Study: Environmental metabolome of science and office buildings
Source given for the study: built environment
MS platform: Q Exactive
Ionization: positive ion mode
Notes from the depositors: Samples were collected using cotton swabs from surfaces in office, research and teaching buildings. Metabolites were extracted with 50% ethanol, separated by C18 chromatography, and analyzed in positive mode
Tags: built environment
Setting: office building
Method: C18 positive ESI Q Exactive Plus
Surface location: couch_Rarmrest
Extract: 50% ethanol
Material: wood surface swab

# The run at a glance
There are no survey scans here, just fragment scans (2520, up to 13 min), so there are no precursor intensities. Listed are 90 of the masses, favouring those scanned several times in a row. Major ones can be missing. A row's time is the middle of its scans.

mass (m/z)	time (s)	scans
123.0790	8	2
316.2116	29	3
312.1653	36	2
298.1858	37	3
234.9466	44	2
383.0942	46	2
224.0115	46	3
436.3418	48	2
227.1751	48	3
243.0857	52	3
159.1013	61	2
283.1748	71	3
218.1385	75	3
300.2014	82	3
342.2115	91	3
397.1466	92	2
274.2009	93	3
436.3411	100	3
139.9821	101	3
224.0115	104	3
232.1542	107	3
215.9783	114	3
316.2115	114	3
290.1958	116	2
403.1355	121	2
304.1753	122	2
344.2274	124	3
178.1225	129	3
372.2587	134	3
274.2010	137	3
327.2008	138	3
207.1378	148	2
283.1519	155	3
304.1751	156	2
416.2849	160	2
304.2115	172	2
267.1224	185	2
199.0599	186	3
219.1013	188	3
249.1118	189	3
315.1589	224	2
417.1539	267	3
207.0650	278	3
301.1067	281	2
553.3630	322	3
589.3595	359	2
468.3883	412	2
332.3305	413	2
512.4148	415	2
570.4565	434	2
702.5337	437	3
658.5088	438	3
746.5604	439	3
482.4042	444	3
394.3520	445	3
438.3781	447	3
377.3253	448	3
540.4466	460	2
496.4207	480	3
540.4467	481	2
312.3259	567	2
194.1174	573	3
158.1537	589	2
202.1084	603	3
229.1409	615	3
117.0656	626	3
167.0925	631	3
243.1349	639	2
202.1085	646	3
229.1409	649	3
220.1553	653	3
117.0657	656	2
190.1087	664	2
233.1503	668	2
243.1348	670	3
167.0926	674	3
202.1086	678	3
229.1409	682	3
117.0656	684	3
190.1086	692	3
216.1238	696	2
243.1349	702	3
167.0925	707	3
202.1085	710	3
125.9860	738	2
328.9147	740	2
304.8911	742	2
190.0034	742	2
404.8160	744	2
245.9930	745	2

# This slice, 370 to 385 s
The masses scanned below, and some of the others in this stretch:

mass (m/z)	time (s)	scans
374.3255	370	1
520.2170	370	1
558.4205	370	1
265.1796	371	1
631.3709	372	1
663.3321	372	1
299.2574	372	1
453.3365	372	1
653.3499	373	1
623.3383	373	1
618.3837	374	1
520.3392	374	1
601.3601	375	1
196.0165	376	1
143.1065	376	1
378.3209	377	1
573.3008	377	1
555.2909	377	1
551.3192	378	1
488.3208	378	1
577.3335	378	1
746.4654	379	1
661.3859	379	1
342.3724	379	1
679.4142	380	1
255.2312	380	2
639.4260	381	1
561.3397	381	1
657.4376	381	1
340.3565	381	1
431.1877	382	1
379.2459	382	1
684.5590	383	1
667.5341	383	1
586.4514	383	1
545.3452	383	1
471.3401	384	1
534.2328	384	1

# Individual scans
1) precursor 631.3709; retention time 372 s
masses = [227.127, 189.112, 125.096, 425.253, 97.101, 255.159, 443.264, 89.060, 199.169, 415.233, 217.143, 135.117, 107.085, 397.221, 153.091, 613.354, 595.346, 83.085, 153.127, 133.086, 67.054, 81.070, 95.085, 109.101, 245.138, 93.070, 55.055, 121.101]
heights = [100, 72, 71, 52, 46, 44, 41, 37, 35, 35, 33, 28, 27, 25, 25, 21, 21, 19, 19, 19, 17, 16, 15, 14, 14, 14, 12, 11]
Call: Ion formula probably C32H55O12+.
Annotated peaks: 595.346 C32H51O10+ (loss of 2 H2O) | 443.264 C23H39O8+ | 425.253 C23H37O7+ | 415.233 C21H35O8+ | 397.221 C21H33O7+ | 255.159 C14H23O4+ | 245.138 C12H21O5+ | 227.127 C12H19O4+ | 217.143 C11H21O4+ | 199.169 C12H23O2+ | 189.112 C9H17O4+ | 153.127 C10H17O+ | 153.091 C9H13O2+ | 135.117 C10H15+ | 133.086 C6H13O3+ | 125.096 C8H13O+ | 121.101 C9H13+ | 109.101 C8H13+ | 107.085 C8H11+ | 97.101 C7H13+ | 95.085 C7H11+ | 93.070 C7H9+ | 89.060 C4H9O2+ | 83.085 C6H11+ | 81.070 C6H9+ | 67.054 C5H7+ | 55.055 C4H7+

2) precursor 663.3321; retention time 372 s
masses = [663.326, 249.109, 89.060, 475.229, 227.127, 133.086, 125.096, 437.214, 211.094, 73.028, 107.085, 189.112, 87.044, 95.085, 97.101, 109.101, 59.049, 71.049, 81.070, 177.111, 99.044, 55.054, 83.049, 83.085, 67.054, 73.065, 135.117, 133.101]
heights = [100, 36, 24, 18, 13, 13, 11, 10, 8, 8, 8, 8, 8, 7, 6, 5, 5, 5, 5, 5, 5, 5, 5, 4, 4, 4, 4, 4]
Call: By mass alone: 135.117 C10H15+, 133.101 C10H13+, 133.086 C6H13O3+, 125.096 C8H13O+, 109.101 C8H13+, 107.085 C8H11+, 99.044 C5H7O2+, 97.101 C7H13+, 95.085 C7H11+, 89.060 C4H9O2+, 87.044 C4H7O2+, 83.085 C6H11+, 83.049 C5H7O+, 81.070 C6H9+, 73.065 C4H9O+, 73.028 C3H5O2+, 71.049 C4H7O+, 67.054 C5H7+, 59.049 C3H7O+, 55.054 C4H7+. No formula scored well. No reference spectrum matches.

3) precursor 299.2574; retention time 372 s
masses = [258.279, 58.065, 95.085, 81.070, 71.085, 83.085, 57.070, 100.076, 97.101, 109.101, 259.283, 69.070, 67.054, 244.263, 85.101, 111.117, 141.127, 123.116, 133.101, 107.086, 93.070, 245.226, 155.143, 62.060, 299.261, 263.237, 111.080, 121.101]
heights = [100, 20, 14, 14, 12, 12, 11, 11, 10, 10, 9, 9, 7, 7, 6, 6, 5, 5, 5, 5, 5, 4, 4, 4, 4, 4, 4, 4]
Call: Ion formula C18H35O3+; adduct and structure open. Some main peaks are unassigned, so the spectrum may be mixed.

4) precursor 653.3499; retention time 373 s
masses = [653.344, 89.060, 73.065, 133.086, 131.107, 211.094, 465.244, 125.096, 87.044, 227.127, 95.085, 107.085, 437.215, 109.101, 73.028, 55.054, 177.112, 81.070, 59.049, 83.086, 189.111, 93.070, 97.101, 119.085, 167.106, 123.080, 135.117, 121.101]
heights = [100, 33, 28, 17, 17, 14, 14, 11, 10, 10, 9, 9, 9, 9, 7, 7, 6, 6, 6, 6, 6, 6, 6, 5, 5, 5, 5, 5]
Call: By mass alone: 135.117 C10H15+, 133.086 C6H13O3+, 131.107 C7H15O2+, 125.096 C8H13O+, 123.080 C8H11O+, 121.101 C9H13+, 119.085 C9H11+, 109.101 C8H13+, 107.085 C8H11+, 97.101 C7H13+, 95.085 C7H11+, 93.070 C7H9+, 89.060 C4H9O2+, 87.044 C4H7O2+, 83.086 C6H11+, 81.070 C6H9+, 73.065 C4H9O+, 73.028 C3H5O2+, 59.049 C3H7O+, 55.054 C4H7+. Candidate ion formulas, none certain: C32H54NaO12+ 0.21. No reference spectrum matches.

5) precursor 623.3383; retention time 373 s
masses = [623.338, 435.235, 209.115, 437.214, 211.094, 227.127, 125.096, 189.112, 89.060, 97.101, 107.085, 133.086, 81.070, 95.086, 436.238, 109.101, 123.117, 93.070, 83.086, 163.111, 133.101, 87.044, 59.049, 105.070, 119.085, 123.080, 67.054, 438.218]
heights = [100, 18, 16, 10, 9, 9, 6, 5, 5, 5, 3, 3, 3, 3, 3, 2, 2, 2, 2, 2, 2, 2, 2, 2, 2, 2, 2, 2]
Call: C31H52NaO11+; most likely C31H52O11 as [M+Na]+. No structure assigned.
Annotated peaks: 623.338 C31H52NaO11+ (precursor) | 437.214 C21H34NaO8+ | 435.235 C22H36NaO7+ | 227.127 C12H19O4+ | 211.094 C9H16NaO4+ | 209.115 C10H18NaO3+ | 189.112 C9H17O4+ | 163.111 C11H15O+ | 133.101 C10H13+ | 133.086 C6H13O3+ | 125.096 C8H13O+ | 123.117 C9H15+ | 123.080 C8H11O+ | 119.085 C9H11+ | 109.101 C8H13+ | 107.085 C8H11+ | 105.070 C8H9+ | 97.101 C7H13+ | 95.086 C7H11+ | 93.070 C7H9+ | 89.060 C4H9O2+ | 87.044 C4H7O2+ | 83.086 C6H11+ | 81.070 C6H9+ | 67.054 C5H7+ | 59.049 C3H7O+

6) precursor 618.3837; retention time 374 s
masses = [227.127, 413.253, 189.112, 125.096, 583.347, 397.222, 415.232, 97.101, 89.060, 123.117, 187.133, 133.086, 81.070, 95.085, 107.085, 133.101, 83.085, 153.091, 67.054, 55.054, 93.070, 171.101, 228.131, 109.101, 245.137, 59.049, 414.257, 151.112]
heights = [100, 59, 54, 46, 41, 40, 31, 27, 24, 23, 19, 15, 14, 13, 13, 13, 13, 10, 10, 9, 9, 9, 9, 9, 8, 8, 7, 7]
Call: Elutes with scan 5, and together they fit one molecule, C31H52O11, as [M+Na]+ there and [M+NH4]+ here. So this ion is probably C31H56NO11+.
Annotated peaks: 583.347 C31H51O10+ (loss of H2O + NH3) | 415.232 C21H35O8+ | 413.253 C22H37O7+ | 397.222 C21H33O7+ | 245.137 C12H21O5+ | 227.127 C12H19O4+ | 189.112 C9H17O4+ | 187.133 C10H19O3+ | 171.101 C9H15O3+ | 153.091 C9H13O2+ | 151.112 C10H15O+ | 133.101 C10H13+ | 133.086 C6H13O3+ | 125.096 C8H13O+ | 123.117 C9H15+ | 109.101 C8H13+ | 107.085 C8H11+ | 97.101 C7H13+ | 95.085 C7H11+ | 93.070 C7H9+ | 89.060 C4H9O2+ | 83.085 C6H11+ | 81.070 C6H9+ | 67.054 C5H7+ | 59.049 C3H7O+ | 55.054 C4H7+

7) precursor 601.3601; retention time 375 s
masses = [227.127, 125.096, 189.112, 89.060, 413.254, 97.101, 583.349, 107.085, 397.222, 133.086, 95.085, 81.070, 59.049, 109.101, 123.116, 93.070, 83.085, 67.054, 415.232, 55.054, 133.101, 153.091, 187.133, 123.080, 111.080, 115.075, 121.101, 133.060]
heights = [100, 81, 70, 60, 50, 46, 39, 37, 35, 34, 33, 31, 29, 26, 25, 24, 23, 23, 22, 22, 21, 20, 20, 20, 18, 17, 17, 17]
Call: Ion formula probably C31H53O11+. Another ion of the same compound would help confirm this.
Annotated peaks: 583.349 C31H51O10+ (loss of H2O) | 415.232 C21H35O8+ | 413.254 C22H37O7+ | 397.222 C21H33O7+ | 227.127 C12H19O4+ | 189.112 C9H17O4+ | 187.133 C10H19O3+ | 153.091 C9H13O2+ | 133.101 C10H13+ | 133.086 C6H13O3+ | 125.096 C8H13O+ | 123.116 C9H15+ | 123.080 C8H11O+ | 121.101 C9H13+ | 115.075 C6H11O2+ | 111.080 C7H11O+ | 109.101 C8H13+ | 107.085 C8H11+ | 97.101 C7H13+ | 95.085 C7H11+ | 93.070 C7H9+ | 89.060 C4H9O2+ | 83.085 C6H11+ | 81.070 C6H9+ | 67.054 C5H7+ | 59.049 C3H7O+ | 55.054 C4H7+

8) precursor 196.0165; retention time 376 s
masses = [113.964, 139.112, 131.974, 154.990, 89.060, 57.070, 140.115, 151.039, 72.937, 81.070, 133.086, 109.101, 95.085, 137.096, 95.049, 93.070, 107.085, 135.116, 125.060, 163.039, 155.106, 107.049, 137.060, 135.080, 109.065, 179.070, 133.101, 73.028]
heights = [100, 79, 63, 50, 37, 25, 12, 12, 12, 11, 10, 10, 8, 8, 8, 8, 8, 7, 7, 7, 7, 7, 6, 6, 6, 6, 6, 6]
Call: Probably not a sample metabolite as such: iron adduct ion, FeC6H10N3O+. This scan alone may not settle the call.

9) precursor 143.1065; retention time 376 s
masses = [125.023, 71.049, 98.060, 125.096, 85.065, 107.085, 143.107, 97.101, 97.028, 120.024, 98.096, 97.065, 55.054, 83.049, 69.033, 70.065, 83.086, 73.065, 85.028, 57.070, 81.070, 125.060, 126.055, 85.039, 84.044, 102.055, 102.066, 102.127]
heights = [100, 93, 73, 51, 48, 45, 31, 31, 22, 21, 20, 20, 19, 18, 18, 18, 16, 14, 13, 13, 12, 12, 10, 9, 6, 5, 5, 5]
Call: Precursor loses H2O to 125.096, 2 H2O to 107.085, CH2O2 to 97.101, C2H6O to 97.065. By mass alone: 125.096 C8H13O+, 98.096 C6H12N+, 98.060 C5H8NO+, 97.101 C7H13+, 97.065 C6H9O+, 85.065 C5H9O+, 85.039 C3H5N2O+, 85.028 C4H5O2+, 84.044 C4H6NO+, 83.086 C6H11+, 83.049 C5H7O+, 81.070 C6H9+, 73.065 C4H9O+, 71.049 C4H7O+, 70.065 C4H8N+, 69.033 C4H5O+, 57.070 C4H9+, 55.054 C4H7+. No formula scored well. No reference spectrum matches.

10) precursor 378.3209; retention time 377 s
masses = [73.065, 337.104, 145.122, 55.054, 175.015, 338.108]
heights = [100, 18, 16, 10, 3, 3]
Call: Ion formula probably C20H44NO5+.
Annotated peaks: 145.122 C8H17O2+ | 73.065 C4H9O+ | 55.054 C4H7+

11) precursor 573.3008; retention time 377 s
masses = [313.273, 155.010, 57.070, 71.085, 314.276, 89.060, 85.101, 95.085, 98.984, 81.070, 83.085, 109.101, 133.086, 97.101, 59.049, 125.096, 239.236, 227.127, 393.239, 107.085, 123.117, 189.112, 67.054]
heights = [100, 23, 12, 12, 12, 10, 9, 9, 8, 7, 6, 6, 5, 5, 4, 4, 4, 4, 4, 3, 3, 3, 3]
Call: Likely the lipid LPI 16:0 (C25H49O12P, [M+H]+).
Annotated peaks: 313.273 C19H37O3+ | 155.010 C3H8O5P+ | 133.086 C6H13O3+ | 109.101 C8H13+ | 98.984 H4O4P+ | 97.101 C7H13+ | 95.085 C7H11+ | 89.060 C4H9O2+ | 85.101 C6H13+ | 83.085 C6H11+ | 81.070 C6H9+ | 71.085 C5H11+ | 59.049 C3H7O+ | 57.070 C4H9+

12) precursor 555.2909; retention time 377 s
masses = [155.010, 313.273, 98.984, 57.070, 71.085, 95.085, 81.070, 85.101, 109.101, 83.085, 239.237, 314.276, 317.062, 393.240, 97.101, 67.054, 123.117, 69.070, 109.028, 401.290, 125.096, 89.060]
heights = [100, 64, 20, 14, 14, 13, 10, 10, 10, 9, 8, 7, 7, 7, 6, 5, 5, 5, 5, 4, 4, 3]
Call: Appears at about the same time as scan 11, and the two masses fit one molecule, C25H49O12P, as [M+H]+ there and [M+H-H2O]+ here. Likely the lipid LPI 16:0 (C25H49O12P, [M+H-H2O]+).
Annotated peaks: 401.290 C22H41O6+ | 393.240 C19H38O6P+ | 317.062 C9H18O10P+ | 313.273 C19H37O3+ | 239.237 C16H31O+ | 155.010 C3H8O5P+ | 125.096 C8H13O+ | 123.117 C9H15+ | 109.101 C8H13+ | 109.028 C6H5O2+ | 98.984 H4O4P+ | 97.101 C7H13+ | 95.085 C7H11+ | 85.101 C6H13+ | 83.085 C6H11+ | 81.070 C6H9+ | 71.085 C5H11+ | 69.070 C5H9+ | 67.054 C5H7+ | 57.070 C4H9+

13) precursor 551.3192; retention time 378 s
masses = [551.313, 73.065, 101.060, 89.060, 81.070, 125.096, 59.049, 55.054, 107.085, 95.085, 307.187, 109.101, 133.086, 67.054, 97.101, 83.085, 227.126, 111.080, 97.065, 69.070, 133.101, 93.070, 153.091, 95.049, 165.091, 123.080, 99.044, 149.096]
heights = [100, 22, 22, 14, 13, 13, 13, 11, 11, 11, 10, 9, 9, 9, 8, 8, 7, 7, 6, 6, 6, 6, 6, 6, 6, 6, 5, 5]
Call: By mass alone: 153.091 C9H13O2+, 149.096 C10H13O+, 133.101 C10H13+, 133.086 C6H13O3+, 125.096 C8H13O+, 123.080 C8H11O+, 111.080 C7H11O+, 109.101 C8H13+, 107.085 C8H11+, 101.060 C5H9O2+, 99.044 C5H7O2+, 97.101 C7H13+, 97.065 C6H9O+, 95.085 C7H11+, 95.049 C6H7O+, 93.070 C7H9+, 89.060 C4H9O2+, 83.085 C6H11+, 81.070 C6H9+, 73.065 C4H9O+, 69.070 C5H9+, 67.054 C5H7+, 59.049 C3H7O+, 55.054 C4H7+. No formula scored well. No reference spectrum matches.

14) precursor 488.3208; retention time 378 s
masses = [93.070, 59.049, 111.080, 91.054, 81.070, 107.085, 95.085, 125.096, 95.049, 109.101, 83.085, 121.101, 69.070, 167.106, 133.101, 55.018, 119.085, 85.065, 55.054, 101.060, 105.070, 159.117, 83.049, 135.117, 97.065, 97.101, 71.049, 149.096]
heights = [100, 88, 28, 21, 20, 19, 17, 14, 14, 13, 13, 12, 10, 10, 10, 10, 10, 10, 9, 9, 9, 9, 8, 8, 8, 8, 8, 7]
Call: Ion C25H46NO8+; neutral C25H42O8, RDBE 5; structure open.
Annotated peaks: 167.106 C10H15O2+ | 159.117 C12H15+ | 149.096 C10H13O+ | 135.117 C10H15+ | 133.101 C10H13+ | 125.096 C8H13O+ | 121.101 C9H13+ | 119.085 C9H11+ | 111.080 C7H11O+ | 109.101 C8H13+ | 107.085 C8H11+ | 105.070 C8H9+ | 101.060 C5H9O2+ | 97.101 C7H13+ | 97.065 C6H9O+ | 95.085 C7H11+ | 95.049 C6H7O+ | 93.070 C7H9+ | 91.054 C7H7+ | 85.065 C5H9O+ | 83.085 C6H11+ | 83.049 C5H7O+ | 81.070 C6H9+ | 71.049 C4H7O+ | 69.070 C5H9+ | 59.049 C3H7O+ | 55.054 C4H7+ | 55.018 C3H3O+

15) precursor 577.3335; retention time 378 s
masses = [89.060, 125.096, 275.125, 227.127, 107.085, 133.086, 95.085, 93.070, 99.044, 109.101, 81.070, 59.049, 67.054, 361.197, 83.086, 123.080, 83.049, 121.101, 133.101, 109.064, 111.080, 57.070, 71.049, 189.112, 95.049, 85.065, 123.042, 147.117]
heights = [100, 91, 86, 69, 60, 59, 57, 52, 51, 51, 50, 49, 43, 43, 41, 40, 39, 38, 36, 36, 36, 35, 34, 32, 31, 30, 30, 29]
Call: C30H50NaO9+; most likely C30H50O9 as [M+Na]+. No structure assigned. This scan alone may not settle the call.
Annotated peaks: 361.197 C19H30NaO5+ | 275.125 C14H20NaO4+ | 227.127 C12H19O4+ | 189.112 C9H17O4+ | 147.117 C11H15+ | 133.101 C10H13+ | 133.086 C6H13O3+ | 125.096 C8H13O+ | 123.080 C8H11O+ | 123.042 C5H8NaO2+ | 121.101 C9H13+ | 111.080 C7H11O+ | 109.101 C8H13+ | 109.064 C7H9O+ | 107.085 C8H11+ | 99.044 C5H7O2+ | 95.085 C7H11+ | 95.049 C6H7O+ | 93.070 C7H9+ | 89.060 C4H9O2+ | 85.065 C5H9O+ | 83.086 C6H11+ | 83.049 C5H7O+ | 81.070 C6H9+ | 71.049 C4H7O+ | 67.054 C5H7+ | 59.049 C3H7O+ | 57.070 C4H9+

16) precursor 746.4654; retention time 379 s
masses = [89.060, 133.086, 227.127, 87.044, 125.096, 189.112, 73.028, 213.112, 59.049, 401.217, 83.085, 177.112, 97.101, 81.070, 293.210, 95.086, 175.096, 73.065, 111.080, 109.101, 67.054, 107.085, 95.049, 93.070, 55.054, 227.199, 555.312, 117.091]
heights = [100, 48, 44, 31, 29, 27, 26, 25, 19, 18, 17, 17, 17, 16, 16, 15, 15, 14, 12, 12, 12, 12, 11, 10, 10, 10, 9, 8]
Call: By mass alone: 133.086 C6H13O3+, 125.096 C8H13O+, 117.091 C6H13O2+, 111.080 C7H11O+, 109.101 C8H13+, 107.085 C8H11+, 97.101 C7H13+, 95.086 C7H11+, 95.049 C6H7O+, 93.070 C7H9+, 89.060 C4H9O2+, 87.044 C4H7O2+, 83.085 C6H11+, 81.070 C6H9+, 73.065 C4H9O+, 73.028 C3H5O2+, 67.054 C5H7+, 59.049 C3H7O+, 55.054 C4H7+. Candidate ion formulas, none certain: C38H68NO13+ 0.18. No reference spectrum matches.

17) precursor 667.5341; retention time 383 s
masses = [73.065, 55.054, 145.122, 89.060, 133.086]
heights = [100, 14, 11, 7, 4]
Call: Candidate ion formulas, none certain: C36H75O10+ 0.63. The first would be C36H74O10 as [M+H]+. If C36H75O10+: assigned product ions: 145.122 C8H17O2+, 73.065 C4H9O+, 55.054 C4H7+. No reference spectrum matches.

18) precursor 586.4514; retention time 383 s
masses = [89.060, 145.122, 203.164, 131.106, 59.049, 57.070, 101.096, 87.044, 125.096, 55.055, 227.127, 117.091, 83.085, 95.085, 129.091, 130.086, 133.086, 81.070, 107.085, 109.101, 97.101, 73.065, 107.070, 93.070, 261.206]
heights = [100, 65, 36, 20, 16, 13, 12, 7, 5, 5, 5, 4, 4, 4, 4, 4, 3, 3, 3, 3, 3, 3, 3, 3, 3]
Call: C29H64NO10+; most likely C29H60O10 as [M+NH4]+. No structure assigned. Likely class: Organooxygen compounds.
Annotated peaks: 227.127 C12H19O4+ | 203.164 C11H23O3+ | 145.122 C8H17O2+ | 131.106 C7H15O2+ | 125.096 C8H13O+ | 117.091 C6H13O2+ | 101.096 C6H13O+ | 89.060 C4H9O2+ | 87.044 C4H7O2+ | 83.085 C6H11+ | 59.049 C3H7O+ | 57.070 C4H9+ | 55.055 C4H7+

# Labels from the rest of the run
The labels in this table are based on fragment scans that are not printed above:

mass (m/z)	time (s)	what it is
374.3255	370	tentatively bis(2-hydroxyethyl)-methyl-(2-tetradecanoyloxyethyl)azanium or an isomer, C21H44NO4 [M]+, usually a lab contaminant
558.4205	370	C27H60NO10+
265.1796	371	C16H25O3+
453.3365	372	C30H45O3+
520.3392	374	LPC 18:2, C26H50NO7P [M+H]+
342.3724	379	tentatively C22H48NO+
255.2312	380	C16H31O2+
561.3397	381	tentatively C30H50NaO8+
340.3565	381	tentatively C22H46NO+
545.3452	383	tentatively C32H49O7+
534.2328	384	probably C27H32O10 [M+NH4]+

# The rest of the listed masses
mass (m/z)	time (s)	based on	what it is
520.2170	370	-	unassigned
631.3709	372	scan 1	tentatively C32H55O12+
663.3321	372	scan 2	unassigned
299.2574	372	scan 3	probably C18H35O3+ (the spectrum may be mixed)
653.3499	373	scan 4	unassigned
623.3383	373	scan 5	probably C31H52O11 [M+Na]+
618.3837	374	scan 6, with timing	probably [M+NH4]+ of the molecule that gives 623.3383 (C31H52O11)
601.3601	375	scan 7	tentatively C31H53O11+
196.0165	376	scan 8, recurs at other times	probably an iron adduct ion (perhaps background, or a peak's tail)
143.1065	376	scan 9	unassigned
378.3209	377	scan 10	tentatively C20H44NO5+
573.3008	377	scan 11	likely LPI 16:0, C25H49O12P [M+H]+
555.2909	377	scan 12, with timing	probably [M+H-H2O]+ of the molecule that gives 573.3008 (likely LPI 16:0)
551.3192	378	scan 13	unassigned
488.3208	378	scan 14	C25H46NO8+
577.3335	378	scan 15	probably C30H50O9 [M+Na]+
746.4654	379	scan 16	unassigned
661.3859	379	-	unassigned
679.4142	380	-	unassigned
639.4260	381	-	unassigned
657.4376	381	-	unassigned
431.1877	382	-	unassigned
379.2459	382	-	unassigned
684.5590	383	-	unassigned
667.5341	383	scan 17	unassigned
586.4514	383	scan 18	probably C29H60O10 [M+NH4]+
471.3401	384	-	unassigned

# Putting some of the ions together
- At 373 s, 2 masses probably come from one molecule, C31H52O11: 623.3383 [M+Na]+ and 618.3837 [M+NH4]+.
- At 377 s, 2 masses probably come from one molecule, likely LPI 16:0 (C25H49O12P): 573.3008 [M+H]+ and 555.2909 [M+H-H2O]+.